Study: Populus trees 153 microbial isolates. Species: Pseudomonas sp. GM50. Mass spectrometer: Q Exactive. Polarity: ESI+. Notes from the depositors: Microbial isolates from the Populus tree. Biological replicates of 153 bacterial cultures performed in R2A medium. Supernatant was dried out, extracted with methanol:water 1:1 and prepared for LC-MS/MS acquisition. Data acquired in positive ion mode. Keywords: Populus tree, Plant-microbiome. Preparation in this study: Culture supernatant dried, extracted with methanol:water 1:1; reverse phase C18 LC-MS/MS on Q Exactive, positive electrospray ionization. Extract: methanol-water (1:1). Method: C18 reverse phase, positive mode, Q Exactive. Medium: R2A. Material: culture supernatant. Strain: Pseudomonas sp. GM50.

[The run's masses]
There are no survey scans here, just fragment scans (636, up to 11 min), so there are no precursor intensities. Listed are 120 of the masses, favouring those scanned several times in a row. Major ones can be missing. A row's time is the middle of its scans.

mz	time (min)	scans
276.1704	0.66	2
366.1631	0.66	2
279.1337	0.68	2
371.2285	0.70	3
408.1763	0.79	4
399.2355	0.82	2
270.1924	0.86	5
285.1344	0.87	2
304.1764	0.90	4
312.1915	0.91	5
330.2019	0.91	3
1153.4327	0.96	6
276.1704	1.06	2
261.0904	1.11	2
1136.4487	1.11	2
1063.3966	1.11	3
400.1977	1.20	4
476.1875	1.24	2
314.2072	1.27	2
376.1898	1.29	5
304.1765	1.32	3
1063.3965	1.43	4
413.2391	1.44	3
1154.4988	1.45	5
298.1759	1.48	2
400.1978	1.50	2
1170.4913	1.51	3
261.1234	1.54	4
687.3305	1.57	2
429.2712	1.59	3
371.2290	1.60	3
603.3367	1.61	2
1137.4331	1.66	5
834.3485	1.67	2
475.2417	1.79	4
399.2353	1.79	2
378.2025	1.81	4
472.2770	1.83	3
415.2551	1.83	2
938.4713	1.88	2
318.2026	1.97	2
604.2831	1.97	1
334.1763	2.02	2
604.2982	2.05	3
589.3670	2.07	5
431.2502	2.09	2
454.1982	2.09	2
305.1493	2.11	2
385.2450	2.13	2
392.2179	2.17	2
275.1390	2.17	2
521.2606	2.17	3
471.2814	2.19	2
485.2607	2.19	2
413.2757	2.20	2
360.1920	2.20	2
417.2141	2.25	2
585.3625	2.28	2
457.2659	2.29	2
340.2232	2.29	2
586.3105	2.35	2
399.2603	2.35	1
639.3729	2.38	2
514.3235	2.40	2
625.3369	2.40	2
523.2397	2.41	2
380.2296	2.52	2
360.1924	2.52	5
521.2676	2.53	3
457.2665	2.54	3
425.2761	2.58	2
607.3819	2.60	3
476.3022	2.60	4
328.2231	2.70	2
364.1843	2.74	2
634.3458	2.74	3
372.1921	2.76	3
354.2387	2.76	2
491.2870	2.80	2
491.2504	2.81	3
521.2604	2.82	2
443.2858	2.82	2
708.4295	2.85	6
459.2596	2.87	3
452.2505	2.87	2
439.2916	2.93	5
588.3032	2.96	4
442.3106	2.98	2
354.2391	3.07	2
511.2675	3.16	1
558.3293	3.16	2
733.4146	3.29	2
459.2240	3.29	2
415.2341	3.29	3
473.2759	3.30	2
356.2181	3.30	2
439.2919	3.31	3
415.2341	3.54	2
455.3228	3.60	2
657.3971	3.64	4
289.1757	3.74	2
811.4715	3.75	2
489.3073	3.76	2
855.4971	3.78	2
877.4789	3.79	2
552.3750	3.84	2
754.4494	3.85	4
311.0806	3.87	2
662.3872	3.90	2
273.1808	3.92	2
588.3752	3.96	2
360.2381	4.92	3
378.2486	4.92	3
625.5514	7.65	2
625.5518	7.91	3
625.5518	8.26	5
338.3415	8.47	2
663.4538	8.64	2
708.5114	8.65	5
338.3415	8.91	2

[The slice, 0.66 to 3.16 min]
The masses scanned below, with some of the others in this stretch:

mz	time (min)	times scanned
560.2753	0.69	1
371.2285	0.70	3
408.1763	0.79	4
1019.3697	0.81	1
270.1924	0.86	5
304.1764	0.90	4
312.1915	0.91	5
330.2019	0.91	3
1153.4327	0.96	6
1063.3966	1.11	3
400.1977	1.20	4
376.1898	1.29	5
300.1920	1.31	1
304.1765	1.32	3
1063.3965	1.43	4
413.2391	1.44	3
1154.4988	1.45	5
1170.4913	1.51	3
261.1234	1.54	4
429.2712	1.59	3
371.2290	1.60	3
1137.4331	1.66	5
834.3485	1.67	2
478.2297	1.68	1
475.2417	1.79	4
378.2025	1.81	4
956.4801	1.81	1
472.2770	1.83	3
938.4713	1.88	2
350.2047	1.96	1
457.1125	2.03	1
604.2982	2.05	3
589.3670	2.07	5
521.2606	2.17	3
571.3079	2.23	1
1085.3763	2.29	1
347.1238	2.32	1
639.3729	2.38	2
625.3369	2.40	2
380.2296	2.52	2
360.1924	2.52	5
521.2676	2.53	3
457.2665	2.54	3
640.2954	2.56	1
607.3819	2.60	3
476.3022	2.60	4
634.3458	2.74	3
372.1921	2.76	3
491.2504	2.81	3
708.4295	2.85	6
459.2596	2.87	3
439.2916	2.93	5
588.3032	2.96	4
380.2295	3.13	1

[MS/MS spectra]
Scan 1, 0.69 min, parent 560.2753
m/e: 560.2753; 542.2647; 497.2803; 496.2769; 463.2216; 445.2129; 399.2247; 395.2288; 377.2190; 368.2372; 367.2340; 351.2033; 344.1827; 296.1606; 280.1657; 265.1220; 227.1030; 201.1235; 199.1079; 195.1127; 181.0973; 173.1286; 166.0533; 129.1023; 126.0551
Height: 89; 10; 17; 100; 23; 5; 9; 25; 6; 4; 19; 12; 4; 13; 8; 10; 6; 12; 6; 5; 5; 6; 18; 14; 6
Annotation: C24H42N5O8S+; most likely C24H41N5O8S as [M+H]+. No structure assigned. (p = 0.98). Class: Polypeptides.
Chance of each structure for C24H41N5O8S [M+H]+:
CC(C)C(NC(=O)C(NC(=O)C1CCCN1C(=O)C1CCCN1)C(C)O)C(=O)NC(CCS(C)=O)C(=O)O (in silico) (0.15)
something else (0.85)
Assigned peaks:
126.0551: C6H8NO2+
166.0533: C5H12NO3S+
173.1286: C8H17N2O2+
181.0973: C9H13N2O2+
195.1127: C10H15N2O2+
199.1079: C9H15N2O3+
201.1235: C9H17N2O3+
227.1030: C10H15N2O4+
280.1657: C14H22N3O3+
296.1606: C14H22N3O4+
344.1827: C15H26N3O6+
351.2033: C17H27N4O4+
377.2190: C19H29N4O4+ (loss of C5H13NO4S)
395.2288: C19H31N4O5+ (loss of C5H11NO3S)
399.2247: C18H31N4O6+ (loss of C6H11NO2S)
445.2129: C19H33N4O6S+ (loss of C5H9NO2)
463.2216: C19H35N4O7S+ (loss of C5H7NO)
496.2769: C23H38N5O7+ (loss of CH4OS)
542.2647: C24H40N5O7S+ (loss of H2O)
560.2753: C24H42N5O8S+ (precursor)

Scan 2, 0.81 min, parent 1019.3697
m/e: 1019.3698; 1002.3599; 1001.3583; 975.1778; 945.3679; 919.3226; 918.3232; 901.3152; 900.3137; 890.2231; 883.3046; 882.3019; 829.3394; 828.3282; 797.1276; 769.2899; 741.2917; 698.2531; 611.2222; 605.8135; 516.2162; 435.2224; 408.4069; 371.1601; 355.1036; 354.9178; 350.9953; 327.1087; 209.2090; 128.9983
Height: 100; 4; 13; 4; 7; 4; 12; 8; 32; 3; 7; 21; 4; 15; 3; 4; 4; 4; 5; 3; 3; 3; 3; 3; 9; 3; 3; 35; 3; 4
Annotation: Mass differences fit H2O to 1001.3583, C2H2O3 to 945.3679. No confident formula. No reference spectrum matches.

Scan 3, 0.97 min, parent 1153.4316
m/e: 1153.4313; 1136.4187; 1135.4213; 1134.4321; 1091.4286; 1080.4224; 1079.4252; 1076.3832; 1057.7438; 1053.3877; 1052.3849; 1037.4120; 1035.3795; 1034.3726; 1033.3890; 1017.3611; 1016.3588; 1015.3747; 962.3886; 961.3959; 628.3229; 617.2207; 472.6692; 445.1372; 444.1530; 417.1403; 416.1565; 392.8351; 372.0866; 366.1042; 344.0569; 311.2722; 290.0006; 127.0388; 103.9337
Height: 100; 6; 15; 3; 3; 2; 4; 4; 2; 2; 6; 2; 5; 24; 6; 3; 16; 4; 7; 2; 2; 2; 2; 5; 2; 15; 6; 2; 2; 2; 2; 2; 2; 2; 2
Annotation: Mass differences fit H2O to 1135.4213. Low-mass fragments fit 127.0388 C6H7O3+. No confident formula. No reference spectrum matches.

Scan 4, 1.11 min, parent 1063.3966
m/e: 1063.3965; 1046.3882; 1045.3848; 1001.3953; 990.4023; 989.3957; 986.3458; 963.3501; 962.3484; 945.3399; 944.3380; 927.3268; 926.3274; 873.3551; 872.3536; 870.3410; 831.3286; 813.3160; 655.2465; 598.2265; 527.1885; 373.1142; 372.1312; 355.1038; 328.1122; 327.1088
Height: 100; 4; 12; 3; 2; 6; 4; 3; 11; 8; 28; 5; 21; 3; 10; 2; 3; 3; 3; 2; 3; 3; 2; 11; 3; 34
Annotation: Mass differences fit H2O to 1045.3848, C2H2O3 to 989.3957. No confident formula. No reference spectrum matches.

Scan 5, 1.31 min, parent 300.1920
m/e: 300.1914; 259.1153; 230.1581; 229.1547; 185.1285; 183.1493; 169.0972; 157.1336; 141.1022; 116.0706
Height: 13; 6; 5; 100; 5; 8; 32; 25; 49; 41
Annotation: Tentatively Ala-Pro-Ile, CCC(C)C(NC(=O)C1CCCN1C(=O)C(C)N)C(=O)O or a related isomer (C14H25N3O4, [M+H]+). (p = 0.52).
Chance of each structure for C14H25N3O4 [M+H]+:
Ala-Pro-Ile, CCC(C)C(NC(=O)C1CCCN1C(=O)C(C)N)C(=O)O (0.39)
Ala-Pro-Leu, CC(C)CC(NC(=O)C1CCCN1C(=O)C(C)N)C(=O)O (0.18)
something else (0.43)
Assigned peaks:
116.0706: C5H10NO2+ (loss of C9H16N2O2)
141.1022: C7H13N2O+ (loss of C7H13NO3)
157.1336: C8H17N2O+ (loss of C6H9NO3)
169.0972: C8H13N2O2+ (loss of C6H13NO2)
183.1493: C10H19N2O+ (loss of C4H7NO3)
185.1285: C9H17N2O2+ (loss of C5H9NO2)
229.1547: C11H21N2O3+ (loss of C3H5NO)
300.1914: C14H26N3O4+ (precursor)

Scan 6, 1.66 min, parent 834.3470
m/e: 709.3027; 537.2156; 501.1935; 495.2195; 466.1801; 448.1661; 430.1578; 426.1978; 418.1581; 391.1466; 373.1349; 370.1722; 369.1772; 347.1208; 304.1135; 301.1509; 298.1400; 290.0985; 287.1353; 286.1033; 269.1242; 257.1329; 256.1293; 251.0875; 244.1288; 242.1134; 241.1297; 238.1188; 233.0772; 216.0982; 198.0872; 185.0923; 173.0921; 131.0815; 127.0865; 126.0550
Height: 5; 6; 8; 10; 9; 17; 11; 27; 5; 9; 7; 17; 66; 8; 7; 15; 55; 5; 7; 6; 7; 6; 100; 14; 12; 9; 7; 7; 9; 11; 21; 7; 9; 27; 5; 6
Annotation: Low-mass fragments fit 173.0921 C7H13N2O3+, 131.0815 C5H11N2O2+, 127.0865 C6H11N2O+, 126.0550 C6H8NO2+. No confident formula. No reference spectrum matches.

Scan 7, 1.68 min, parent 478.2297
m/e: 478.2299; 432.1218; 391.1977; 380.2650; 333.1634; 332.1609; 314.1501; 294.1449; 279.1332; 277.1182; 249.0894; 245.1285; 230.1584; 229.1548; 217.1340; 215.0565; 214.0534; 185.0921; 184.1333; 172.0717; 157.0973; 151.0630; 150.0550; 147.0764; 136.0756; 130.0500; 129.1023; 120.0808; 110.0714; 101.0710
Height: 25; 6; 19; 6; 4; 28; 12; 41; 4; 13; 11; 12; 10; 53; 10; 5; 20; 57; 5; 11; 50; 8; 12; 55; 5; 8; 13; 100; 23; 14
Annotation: C22H32N5O7+; most likely C22H31N5O7 as [M+H]+. No structure assigned. (p = 0.99).
Chance of each structure for C22H31N5O7 [M+H]+:
NC(=O)CCC(NC(=O)C(Cc1ccccc1)NC(=O)C1CCCN1C(=O)C(N)CO)C(=O)O (in silico) (0.13)
something else (0.87)
Assigned peaks:
101.0710: C4H9N2O+
110.0714: C5H8N3+
120.0808: C8H10N+
130.0500: C5H8NO3+
136.0756: C8H10NO+
147.0764: C5H11N2O3+
150.0550: C8H8NO2+
157.0973: C7H13N2O2+
172.0717: C6H10N3O3+
184.1333: C10H18NO2+
185.0921: C8H13N2O3+
217.1340: C13H17N2O+
229.1548: C11H21N2O3+
245.1285: C14H17N2O2+
249.0894: C15H11N3O+•
277.1182: C14H17N2O4+
294.1449: C14H20N3O4+ (loss of C8H12N2O3)
314.1501: C17H20N3O3+ (loss of C5H12N2O4)
332.1609: C17H22N3O4+ (loss of C5H10N2O3)
391.1977: C19H27N4O5+ (loss of C3H5NO2)
478.2299: C22H32N5O7+ (precursor)

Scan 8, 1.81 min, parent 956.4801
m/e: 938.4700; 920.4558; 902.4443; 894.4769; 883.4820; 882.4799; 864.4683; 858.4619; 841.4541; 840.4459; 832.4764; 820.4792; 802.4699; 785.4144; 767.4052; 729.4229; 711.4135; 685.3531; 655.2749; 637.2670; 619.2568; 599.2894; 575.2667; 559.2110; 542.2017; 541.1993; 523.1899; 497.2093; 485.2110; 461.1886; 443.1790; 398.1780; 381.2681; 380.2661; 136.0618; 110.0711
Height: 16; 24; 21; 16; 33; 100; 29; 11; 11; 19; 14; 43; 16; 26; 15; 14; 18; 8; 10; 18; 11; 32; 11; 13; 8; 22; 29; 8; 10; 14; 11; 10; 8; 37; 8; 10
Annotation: Mass differences fit H2O to 938.4700, C2H2O3 to 882.4799. Low-mass fragments fit 136.0618 C5H6N5+, 110.0711 C5H8N3+. No confident formula. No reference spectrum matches.

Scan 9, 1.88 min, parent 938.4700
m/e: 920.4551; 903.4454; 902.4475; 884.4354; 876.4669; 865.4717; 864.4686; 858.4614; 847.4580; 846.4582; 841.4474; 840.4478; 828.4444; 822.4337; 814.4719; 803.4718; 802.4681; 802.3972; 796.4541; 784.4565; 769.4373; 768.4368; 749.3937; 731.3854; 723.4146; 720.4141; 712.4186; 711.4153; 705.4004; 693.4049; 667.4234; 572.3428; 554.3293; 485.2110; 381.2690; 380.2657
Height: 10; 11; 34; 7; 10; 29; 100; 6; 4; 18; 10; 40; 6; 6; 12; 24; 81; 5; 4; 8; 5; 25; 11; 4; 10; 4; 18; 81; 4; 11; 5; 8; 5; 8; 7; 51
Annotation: Ion formula probably C38H68N9O18+. Another ion of the same compound would help confirm this. (p = 0.61).
Assigned peaks:
667.4234: C29H59N6O11+
864.4686: C36H66N9O15+ (loss of C2H2O3)
876.4669: C37H66N9O15+ (loss of CH2O3)
884.4354: C38H62N9O15+ (loss of 3 H2O)
902.4475: C38H64N9O16+ (loss of 2 H2O)
920.4551: C38H66N9O17+ (loss of H2O)

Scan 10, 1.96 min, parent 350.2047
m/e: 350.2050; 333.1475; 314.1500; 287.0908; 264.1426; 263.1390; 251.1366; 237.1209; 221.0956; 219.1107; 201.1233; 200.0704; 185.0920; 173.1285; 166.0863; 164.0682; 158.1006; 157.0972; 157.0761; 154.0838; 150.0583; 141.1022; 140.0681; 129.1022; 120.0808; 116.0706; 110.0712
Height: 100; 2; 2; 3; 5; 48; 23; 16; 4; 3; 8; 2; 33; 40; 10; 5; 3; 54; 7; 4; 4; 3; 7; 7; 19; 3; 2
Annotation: C16H29N3NaO4+; most likely C16H29N3O4 as [M+Na]+. No structure assigned. (p = 0.99).
Assigned peaks:
110.0712: C5H8N3+
116.0706: C5H10NO2+
120.0808: C8H10N+
140.0681: C5H11NNaO2+
141.1022: C7H13N2O+
154.0838: C6H13NNaO2+ (loss of C10H16N2O2)
157.0761: C10H9N2+
157.0972: C7H13N2O2+ (loss of C9H16NNaO2)
164.0682: C7H11NNaO2+ (loss of C9H18N2O2)
166.0863: C9H12NO2+ (loss of C7H17N2NaO2)
173.1285: C8H17N2O2+ (loss of C8H12NNaO2)
185.0920: C8H13N2O3+ (loss of C8H16NNaO)
201.1233: C9H17N2O3+ (loss of C7H12NNaO)
219.1107: C10H16N2NaO2+ (loss of C6H13NO2)
237.1209: C10H18N2NaO3+ (loss of C6H11NO)
251.1366: C11H20N2NaO3+ (loss of C5H9NO)
263.1390: C14H19N2O3+
350.2050: C16H29N3NaO4+ (precursor)

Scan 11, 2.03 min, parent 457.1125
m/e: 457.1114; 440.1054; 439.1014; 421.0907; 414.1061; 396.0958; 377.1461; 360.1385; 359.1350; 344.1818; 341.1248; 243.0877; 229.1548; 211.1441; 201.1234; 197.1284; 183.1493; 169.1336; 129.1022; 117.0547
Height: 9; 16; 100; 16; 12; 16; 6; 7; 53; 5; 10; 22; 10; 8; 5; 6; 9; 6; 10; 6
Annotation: Level 3: C17H21N4O9P | [M+H]+ | flavin mononucleotide or isomer | Cc1cc2nc3c(O)nc(=O)nc-3n(CC(O)C(O)C(O)COP(=O)(O)O)c2cc1C.
Assigned peaks:
243.0877: C12H11N4O2+
359.1350: C17H19N4O5+ (loss of H3PO4)
396.0958: C16H19N3O7P+ (loss of CH3NO2)
421.0907: C17H18N4O7P+ (loss of 2 H2O)
439.1014: C17H20N4O8P+ (loss of H2O)
457.1114: C17H22N4O9P+ (precursor)

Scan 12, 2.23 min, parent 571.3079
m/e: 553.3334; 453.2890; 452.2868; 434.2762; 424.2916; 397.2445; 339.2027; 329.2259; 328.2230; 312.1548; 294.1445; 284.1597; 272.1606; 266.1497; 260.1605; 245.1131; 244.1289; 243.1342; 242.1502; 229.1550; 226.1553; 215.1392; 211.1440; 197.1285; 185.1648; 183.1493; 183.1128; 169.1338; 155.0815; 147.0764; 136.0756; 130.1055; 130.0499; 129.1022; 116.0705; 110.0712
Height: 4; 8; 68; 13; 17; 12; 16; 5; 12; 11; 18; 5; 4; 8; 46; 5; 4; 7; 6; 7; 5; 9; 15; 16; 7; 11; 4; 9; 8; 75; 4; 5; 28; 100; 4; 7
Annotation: C25H43N6O9+; most likely C25H42N6O9 as [M+H]+. No structure assigned. (p = 0.91).
Assigned peaks:
110.0712: C5H8N3+
116.0705: C5H10NO2+
130.0499: C5H8NO3+
136.0756: C8H10NO+
147.0764: C5H11N2O3+
155.0815: C7H11N2O2+
169.1338: C9H17N2O+
183.1128: C9H15N2O2+
183.1493: C10H19N2O+
185.1648: C10H21N2O+
197.1285: C10H17N2O2+
211.1440: C11H19N2O2+
215.1392: C10H19N2O3+
226.1553: C11H20N3O2+
229.1550: C11H21N2O3+
242.1502: C11H20N3O3+
243.1342: C11H19N2O4+
244.1289: C10H18N3O4+
245.1131: C10H17N2O5+
260.1605: C11H22N3O4+
266.1497: C13H20N3O3+
272.1606: C12H22N3O4+
294.1445: C14H20N3O4+
312.1548: C14H22N3O5+
328.2230: C16H30N3O4+

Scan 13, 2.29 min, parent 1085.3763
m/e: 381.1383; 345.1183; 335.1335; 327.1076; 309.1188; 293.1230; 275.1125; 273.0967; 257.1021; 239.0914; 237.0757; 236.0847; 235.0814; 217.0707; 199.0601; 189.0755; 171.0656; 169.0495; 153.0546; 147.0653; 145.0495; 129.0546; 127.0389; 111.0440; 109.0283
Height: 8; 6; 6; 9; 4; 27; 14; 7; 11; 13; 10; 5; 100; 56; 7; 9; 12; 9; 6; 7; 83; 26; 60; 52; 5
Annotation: Low-mass fragments fit 171.0656 C8H11O4+, 153.0546 C8H9O3+, 147.0653 C6H11O4+, 129.0546 C6H9O3+, 127.0389 C6H7O3+, 111.0440 C6H7O2+. No confident formula. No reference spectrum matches.

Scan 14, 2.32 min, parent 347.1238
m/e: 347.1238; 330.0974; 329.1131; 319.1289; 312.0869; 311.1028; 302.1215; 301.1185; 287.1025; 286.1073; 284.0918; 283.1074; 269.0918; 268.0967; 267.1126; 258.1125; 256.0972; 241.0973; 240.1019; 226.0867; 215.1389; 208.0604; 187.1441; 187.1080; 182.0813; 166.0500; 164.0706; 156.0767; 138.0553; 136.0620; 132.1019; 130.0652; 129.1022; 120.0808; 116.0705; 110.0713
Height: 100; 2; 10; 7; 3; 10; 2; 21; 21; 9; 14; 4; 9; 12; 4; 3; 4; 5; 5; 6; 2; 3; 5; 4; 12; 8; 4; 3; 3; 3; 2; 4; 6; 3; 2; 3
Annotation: C17H19N2O6+; most likely C17H18N2O6 as [M+H]+. No structure assigned. (p = 0.77).
Assigned peaks:
116.0705: C5H10NO2+
120.0808: C8H10N+
130.0652: C9H8N+
138.0553: C7H8NO2+
164.0706: C9H10NO2+ (loss of C8H9NO4)
166.0500: C8H8NO3+ (loss of C9H11NO3)
182.0813: C9H12NO3+ (loss of C8H7NO3)
208.0604: C10H10NO4+ (loss of C7H9NO2)
226.0867: C14H12NO2+ (loss of C3H7NO4)
240.1019: C15H14NO2+ (loss of C2H5NO4)
241.0973: C14H13N2O2+ (loss of C3H6O4)
256.0972: C15H14NO3+ (loss of C2H5NO3)
258.1125: C15H16NO3+ (loss of C2H3NO3)
267.1126: C16H15N2O2+ (loss of CH4O4)
268.0967: C16H14NO3+ (loss of CH5NO3)
269.0918: C15H13N2O3+ (loss of C2H6O3)
283.1074: C16H15N2O3+ (loss of CH2O2 + H2O)
284.0918: C16H14NO4+ (loss of CH5NO2)
286.1073: C16H16NO4+ (loss of CH3NO2)
287.1025: C15H15N2O4+ (loss of C2H4O2)
301.1185: C16H17N2O4+ (loss of CH2O2)
311.1028: C17H15N2O4+ (loss of 2 H2O)
312.0869: C17H14NO5+ (loss of H2O + NH3)
319.1289: C16H19N2O5+ (loss of CO)
329.1131: C17H17N2O5+ (loss of H2O)
330.0974: C17H16NO6+ (loss of NH3)
347.1238: C17H19N2O6+ (precursor)

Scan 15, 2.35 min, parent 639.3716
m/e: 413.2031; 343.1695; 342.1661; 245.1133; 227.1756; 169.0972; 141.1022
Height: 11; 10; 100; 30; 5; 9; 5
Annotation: C30H51N6O9+; most likely C30H50N6O9 as [M+H]+. No structure assigned. (p = 0.97). Class: Polypeptides.
Assigned peaks:
141.1022: C7H13N2O+
169.0972: C8H13N2O2+
227.1756: C12H23N2O2+
245.1133: C10H17N2O5+
342.1661: C15H24N3O6+
413.2031: C18H29N4O7+

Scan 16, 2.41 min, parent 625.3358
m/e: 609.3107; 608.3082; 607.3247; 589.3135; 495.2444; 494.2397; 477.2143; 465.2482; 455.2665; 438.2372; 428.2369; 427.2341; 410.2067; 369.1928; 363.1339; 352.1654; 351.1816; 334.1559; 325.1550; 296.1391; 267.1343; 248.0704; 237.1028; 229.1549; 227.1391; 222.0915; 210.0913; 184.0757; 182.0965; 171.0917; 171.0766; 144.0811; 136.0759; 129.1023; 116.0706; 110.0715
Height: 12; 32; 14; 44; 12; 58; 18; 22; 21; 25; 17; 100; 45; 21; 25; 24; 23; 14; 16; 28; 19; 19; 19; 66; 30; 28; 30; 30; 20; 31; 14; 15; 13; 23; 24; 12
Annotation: Mass differences fit NH3 to 608.3082, H2O to 607.3247, 2 H2O to 589.3135. Low-mass fragments fit 171.0917 C11H11N2+, 171.0766 C7H11N2O3+, 144.0811 C10H10N+, 136.0759 C8H10NO+, 116.0706 C5H10NO2+, 110.0715 C5H8N3+. Formula candidates: C32H45N6O7+, score 0.24. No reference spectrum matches.

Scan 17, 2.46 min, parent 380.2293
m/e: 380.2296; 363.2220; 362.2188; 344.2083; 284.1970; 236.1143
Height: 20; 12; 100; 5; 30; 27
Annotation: Best formula C18H29N5O4 as [M+H]+; not identified further.
Assigned peaks:
236.1143: C10H14N5O2+ (loss of C8H16O2)
284.1970: C14H26N3O3+ (loss of C4H4N2O)
344.2083: C18H26N5O2+ (loss of 2 H2O)
362.2188: C18H28N5O3+ (loss of H2O)
380.2296: C18H30N5O4+ (precursor)

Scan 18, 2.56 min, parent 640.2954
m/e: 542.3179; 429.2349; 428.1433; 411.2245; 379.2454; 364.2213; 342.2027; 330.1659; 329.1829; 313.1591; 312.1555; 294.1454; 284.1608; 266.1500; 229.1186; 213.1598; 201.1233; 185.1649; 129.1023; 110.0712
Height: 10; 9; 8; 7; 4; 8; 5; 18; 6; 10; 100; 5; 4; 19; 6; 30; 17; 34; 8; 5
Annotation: C25H47N5O12P+; most likely C25H46N5O12P as [M+H]+. No structure assigned. (p = 0.96).
Assigned peaks:
110.0712: C5H8N3+
185.1649: C10H21N2O+
201.1233: C9H17N2O3+
213.1598: C11H21N2O2+
229.1186: C10H17N2O4+
266.1500: C13H20N3O3+
284.1608: C13H22N3O4+
294.1454: C14H20N3O4+
312.1555: C14H22N3O5+
330.1659: C14H24N3O6+
342.2027: C16H28N3O5+
379.2454: C17H35N2O7+
428.1433: C14H27N3O10P+
542.3179: C25H44N5O8+ (loss of H3PO4)

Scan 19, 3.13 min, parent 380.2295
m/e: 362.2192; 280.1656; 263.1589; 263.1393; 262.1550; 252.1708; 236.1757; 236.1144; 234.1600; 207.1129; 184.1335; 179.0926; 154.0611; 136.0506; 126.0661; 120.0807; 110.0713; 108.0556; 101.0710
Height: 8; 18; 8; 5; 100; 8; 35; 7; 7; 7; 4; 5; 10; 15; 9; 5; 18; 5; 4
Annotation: Ion C18H30N5O4+; neutral C18H29N5O4, RDBE 7; structure open.
Assigned peaks:
101.0710: C4H9N2O+
108.0556: C5H6N3+
110.0713: C5H8N3+
120.0807: C8H10N+
126.0661: C5H8N3O+
136.0506: C6H6N3O+
154.0611: C6H8N3O2+
179.0926: C8H11N4O+
184.1335: C10H18NO2+ (loss of C8H12N4O2)
207.1129: C11H15N2O2+ (loss of C7H15N3O2)
234.1600: C13H20N3O+ (loss of C5H10N2O3)
236.1144: C10H14N5O2+ (loss of C8H16O2)
236.1757: C13H22N3O+ (loss of C5H8N2O3)
252.1708: C13H22N3O2+ (loss of C5H8N2O2)
262.1550: C14H20N3O2+ (loss of C4H10N2O2)
263.1393: C14H19N2O3+ (loss of C4H11N3O)
280.1656: C14H22N3O3+ (loss of C4H8N2O)
362.2192: C18H28N5O3+ (loss of H2O)

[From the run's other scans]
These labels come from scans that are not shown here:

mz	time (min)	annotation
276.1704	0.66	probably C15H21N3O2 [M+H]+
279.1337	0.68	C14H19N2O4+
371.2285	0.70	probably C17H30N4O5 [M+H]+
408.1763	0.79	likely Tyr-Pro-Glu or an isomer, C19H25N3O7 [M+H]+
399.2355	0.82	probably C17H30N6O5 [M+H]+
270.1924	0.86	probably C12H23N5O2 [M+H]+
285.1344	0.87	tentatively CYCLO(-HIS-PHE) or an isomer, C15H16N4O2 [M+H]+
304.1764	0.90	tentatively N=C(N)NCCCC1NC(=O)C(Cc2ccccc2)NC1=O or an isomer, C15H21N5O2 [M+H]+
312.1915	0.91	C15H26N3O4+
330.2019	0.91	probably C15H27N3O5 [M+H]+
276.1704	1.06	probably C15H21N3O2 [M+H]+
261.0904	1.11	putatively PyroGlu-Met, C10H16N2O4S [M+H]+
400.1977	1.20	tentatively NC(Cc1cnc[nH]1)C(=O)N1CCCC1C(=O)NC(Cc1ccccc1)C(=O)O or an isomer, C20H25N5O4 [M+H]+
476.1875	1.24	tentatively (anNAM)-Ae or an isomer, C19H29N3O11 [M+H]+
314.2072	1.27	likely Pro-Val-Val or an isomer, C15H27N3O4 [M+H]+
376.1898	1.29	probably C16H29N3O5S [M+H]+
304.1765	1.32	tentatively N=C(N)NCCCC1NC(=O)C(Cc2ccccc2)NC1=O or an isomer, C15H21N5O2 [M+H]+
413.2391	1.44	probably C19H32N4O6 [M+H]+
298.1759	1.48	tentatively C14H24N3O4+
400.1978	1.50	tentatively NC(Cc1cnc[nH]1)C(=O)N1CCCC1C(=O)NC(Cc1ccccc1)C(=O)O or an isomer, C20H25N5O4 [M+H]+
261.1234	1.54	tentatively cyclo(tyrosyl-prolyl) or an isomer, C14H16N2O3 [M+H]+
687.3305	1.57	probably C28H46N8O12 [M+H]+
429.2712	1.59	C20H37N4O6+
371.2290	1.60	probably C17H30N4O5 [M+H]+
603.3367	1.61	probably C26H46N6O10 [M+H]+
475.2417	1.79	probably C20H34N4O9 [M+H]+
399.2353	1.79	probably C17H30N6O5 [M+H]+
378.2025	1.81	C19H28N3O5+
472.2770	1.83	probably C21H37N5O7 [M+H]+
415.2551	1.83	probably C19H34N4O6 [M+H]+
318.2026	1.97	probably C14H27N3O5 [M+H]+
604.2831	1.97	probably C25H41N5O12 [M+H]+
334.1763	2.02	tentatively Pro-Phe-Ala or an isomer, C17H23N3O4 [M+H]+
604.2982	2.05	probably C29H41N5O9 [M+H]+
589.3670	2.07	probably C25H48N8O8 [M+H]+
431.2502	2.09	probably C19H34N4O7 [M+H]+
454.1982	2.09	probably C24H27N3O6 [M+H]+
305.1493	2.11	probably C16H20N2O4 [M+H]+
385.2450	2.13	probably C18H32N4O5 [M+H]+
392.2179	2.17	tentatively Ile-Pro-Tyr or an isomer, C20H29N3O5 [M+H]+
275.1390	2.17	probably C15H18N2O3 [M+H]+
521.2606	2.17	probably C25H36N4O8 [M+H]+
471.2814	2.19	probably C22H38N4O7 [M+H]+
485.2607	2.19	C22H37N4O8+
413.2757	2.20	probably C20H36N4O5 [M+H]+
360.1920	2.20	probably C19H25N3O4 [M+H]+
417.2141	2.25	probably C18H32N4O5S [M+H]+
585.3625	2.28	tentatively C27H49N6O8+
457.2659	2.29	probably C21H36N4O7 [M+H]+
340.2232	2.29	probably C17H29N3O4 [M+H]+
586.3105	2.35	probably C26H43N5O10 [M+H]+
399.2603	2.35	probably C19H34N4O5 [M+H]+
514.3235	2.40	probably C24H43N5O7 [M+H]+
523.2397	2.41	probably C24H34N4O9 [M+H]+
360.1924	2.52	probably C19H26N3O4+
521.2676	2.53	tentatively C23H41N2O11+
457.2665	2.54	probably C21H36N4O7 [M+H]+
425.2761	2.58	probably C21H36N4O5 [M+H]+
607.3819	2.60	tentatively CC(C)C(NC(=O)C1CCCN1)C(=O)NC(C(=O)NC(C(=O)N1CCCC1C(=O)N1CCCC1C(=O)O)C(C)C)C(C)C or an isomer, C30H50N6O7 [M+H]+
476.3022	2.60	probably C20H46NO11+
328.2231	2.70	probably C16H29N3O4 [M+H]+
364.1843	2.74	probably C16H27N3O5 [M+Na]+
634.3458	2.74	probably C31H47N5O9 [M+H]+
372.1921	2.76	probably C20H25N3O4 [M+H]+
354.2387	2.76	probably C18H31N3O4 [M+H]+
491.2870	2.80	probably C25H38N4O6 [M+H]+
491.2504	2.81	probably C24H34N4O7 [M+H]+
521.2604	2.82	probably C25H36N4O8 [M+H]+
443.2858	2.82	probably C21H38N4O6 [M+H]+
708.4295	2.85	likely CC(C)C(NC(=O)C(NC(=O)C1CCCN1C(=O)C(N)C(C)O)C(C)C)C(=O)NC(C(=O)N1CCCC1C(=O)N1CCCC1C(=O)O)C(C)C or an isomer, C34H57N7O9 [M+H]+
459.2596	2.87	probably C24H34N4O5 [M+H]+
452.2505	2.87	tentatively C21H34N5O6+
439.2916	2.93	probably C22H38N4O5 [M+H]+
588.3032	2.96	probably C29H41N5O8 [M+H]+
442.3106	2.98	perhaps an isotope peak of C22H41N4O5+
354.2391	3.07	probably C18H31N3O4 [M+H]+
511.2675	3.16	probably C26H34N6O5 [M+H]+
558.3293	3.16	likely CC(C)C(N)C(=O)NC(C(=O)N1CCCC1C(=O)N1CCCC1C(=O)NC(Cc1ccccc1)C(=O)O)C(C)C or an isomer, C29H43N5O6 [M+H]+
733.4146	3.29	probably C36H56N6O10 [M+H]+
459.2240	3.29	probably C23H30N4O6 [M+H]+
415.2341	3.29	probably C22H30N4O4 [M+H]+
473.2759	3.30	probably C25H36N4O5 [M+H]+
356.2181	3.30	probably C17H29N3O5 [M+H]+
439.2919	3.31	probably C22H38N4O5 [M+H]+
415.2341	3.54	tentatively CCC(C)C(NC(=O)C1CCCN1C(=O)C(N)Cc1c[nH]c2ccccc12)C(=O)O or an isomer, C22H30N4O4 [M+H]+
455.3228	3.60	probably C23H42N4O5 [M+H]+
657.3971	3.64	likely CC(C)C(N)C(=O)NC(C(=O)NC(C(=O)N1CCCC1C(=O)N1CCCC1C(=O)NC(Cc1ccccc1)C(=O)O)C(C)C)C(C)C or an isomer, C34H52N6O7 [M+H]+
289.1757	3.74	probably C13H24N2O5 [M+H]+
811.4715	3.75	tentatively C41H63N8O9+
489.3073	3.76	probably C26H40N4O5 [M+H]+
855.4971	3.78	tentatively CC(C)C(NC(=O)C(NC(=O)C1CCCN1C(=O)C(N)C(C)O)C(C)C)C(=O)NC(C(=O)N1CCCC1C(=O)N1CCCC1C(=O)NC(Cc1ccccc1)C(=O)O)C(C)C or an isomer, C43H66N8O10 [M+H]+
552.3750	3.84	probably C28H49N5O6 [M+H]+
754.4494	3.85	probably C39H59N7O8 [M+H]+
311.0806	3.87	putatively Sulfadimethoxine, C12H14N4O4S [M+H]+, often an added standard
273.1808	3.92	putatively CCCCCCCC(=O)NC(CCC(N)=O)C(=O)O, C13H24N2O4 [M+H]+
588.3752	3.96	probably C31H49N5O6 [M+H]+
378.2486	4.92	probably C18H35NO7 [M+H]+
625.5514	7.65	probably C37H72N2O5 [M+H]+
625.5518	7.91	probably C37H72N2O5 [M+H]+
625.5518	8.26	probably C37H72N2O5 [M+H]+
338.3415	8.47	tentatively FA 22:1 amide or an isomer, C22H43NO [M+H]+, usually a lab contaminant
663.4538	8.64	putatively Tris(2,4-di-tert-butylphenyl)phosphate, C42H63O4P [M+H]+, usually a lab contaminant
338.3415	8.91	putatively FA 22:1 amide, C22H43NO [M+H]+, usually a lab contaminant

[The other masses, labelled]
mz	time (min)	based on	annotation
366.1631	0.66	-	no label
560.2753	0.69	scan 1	probably C24H41N5O8S [M+H]+
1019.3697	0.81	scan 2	no label
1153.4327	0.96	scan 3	no label
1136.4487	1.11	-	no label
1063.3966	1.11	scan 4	no label
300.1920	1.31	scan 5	tentatively Ala-Pro-Ile or an isomer, C14H25N3O4 [M+H]+
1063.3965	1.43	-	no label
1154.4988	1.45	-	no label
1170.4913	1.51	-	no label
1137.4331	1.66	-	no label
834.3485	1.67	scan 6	no label
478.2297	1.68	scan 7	probably C22H31N5O7 [M+H]+
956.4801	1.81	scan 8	no label
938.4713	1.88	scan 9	tentatively C38H68N9O18+
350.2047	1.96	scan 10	probably C16H29N3O4 [M+Na]+
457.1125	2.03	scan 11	tentatively flavin mononucleotide or an isomer, C17H21N4O9P [M+H]+
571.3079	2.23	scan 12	probably C25H42N6O9 [M+H]+
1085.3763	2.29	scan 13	no label
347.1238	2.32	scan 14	probably C17H18N2O6 [M+H]+
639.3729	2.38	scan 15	probably C30H50N6O9 [M+H]+
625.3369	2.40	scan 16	no label
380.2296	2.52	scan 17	probably C18H29N5O4 [M+H]+
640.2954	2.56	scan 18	probably C25H46N5O12P [M+H]+
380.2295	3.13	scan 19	C18H30N5O4+
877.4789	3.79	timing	probably [M+Na]+ of the molecule that gives 855.4971 (C43H66N8O10)
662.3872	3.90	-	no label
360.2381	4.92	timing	probably [M+H-H2O]+ of the molecule that gives 378.2486 (C18H35NO7)
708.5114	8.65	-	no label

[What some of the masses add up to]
- At 3.78 min, 2 masses probably come from one molecule, tentatively CC(C)C(NC(=O)C(NC(=O)C1CCCN1C(=O)C(N)C(C)O)C(C)C)C(=O)NC(C(=O)N1CCCC1C(=O)N1CCCC1C(=O)NC(Cc1ccccc1)C(=O)O)C(C)C or an isomer (C43H66N8O10): 855.4971 [M+H]+ and 877.4789 [M+Na]+.
- At 4.92 min, 2 masses probably come from one molecule, C18H35NO7: 378.2486 [M+H]+ and 360.2381 [M+H-H2O]+.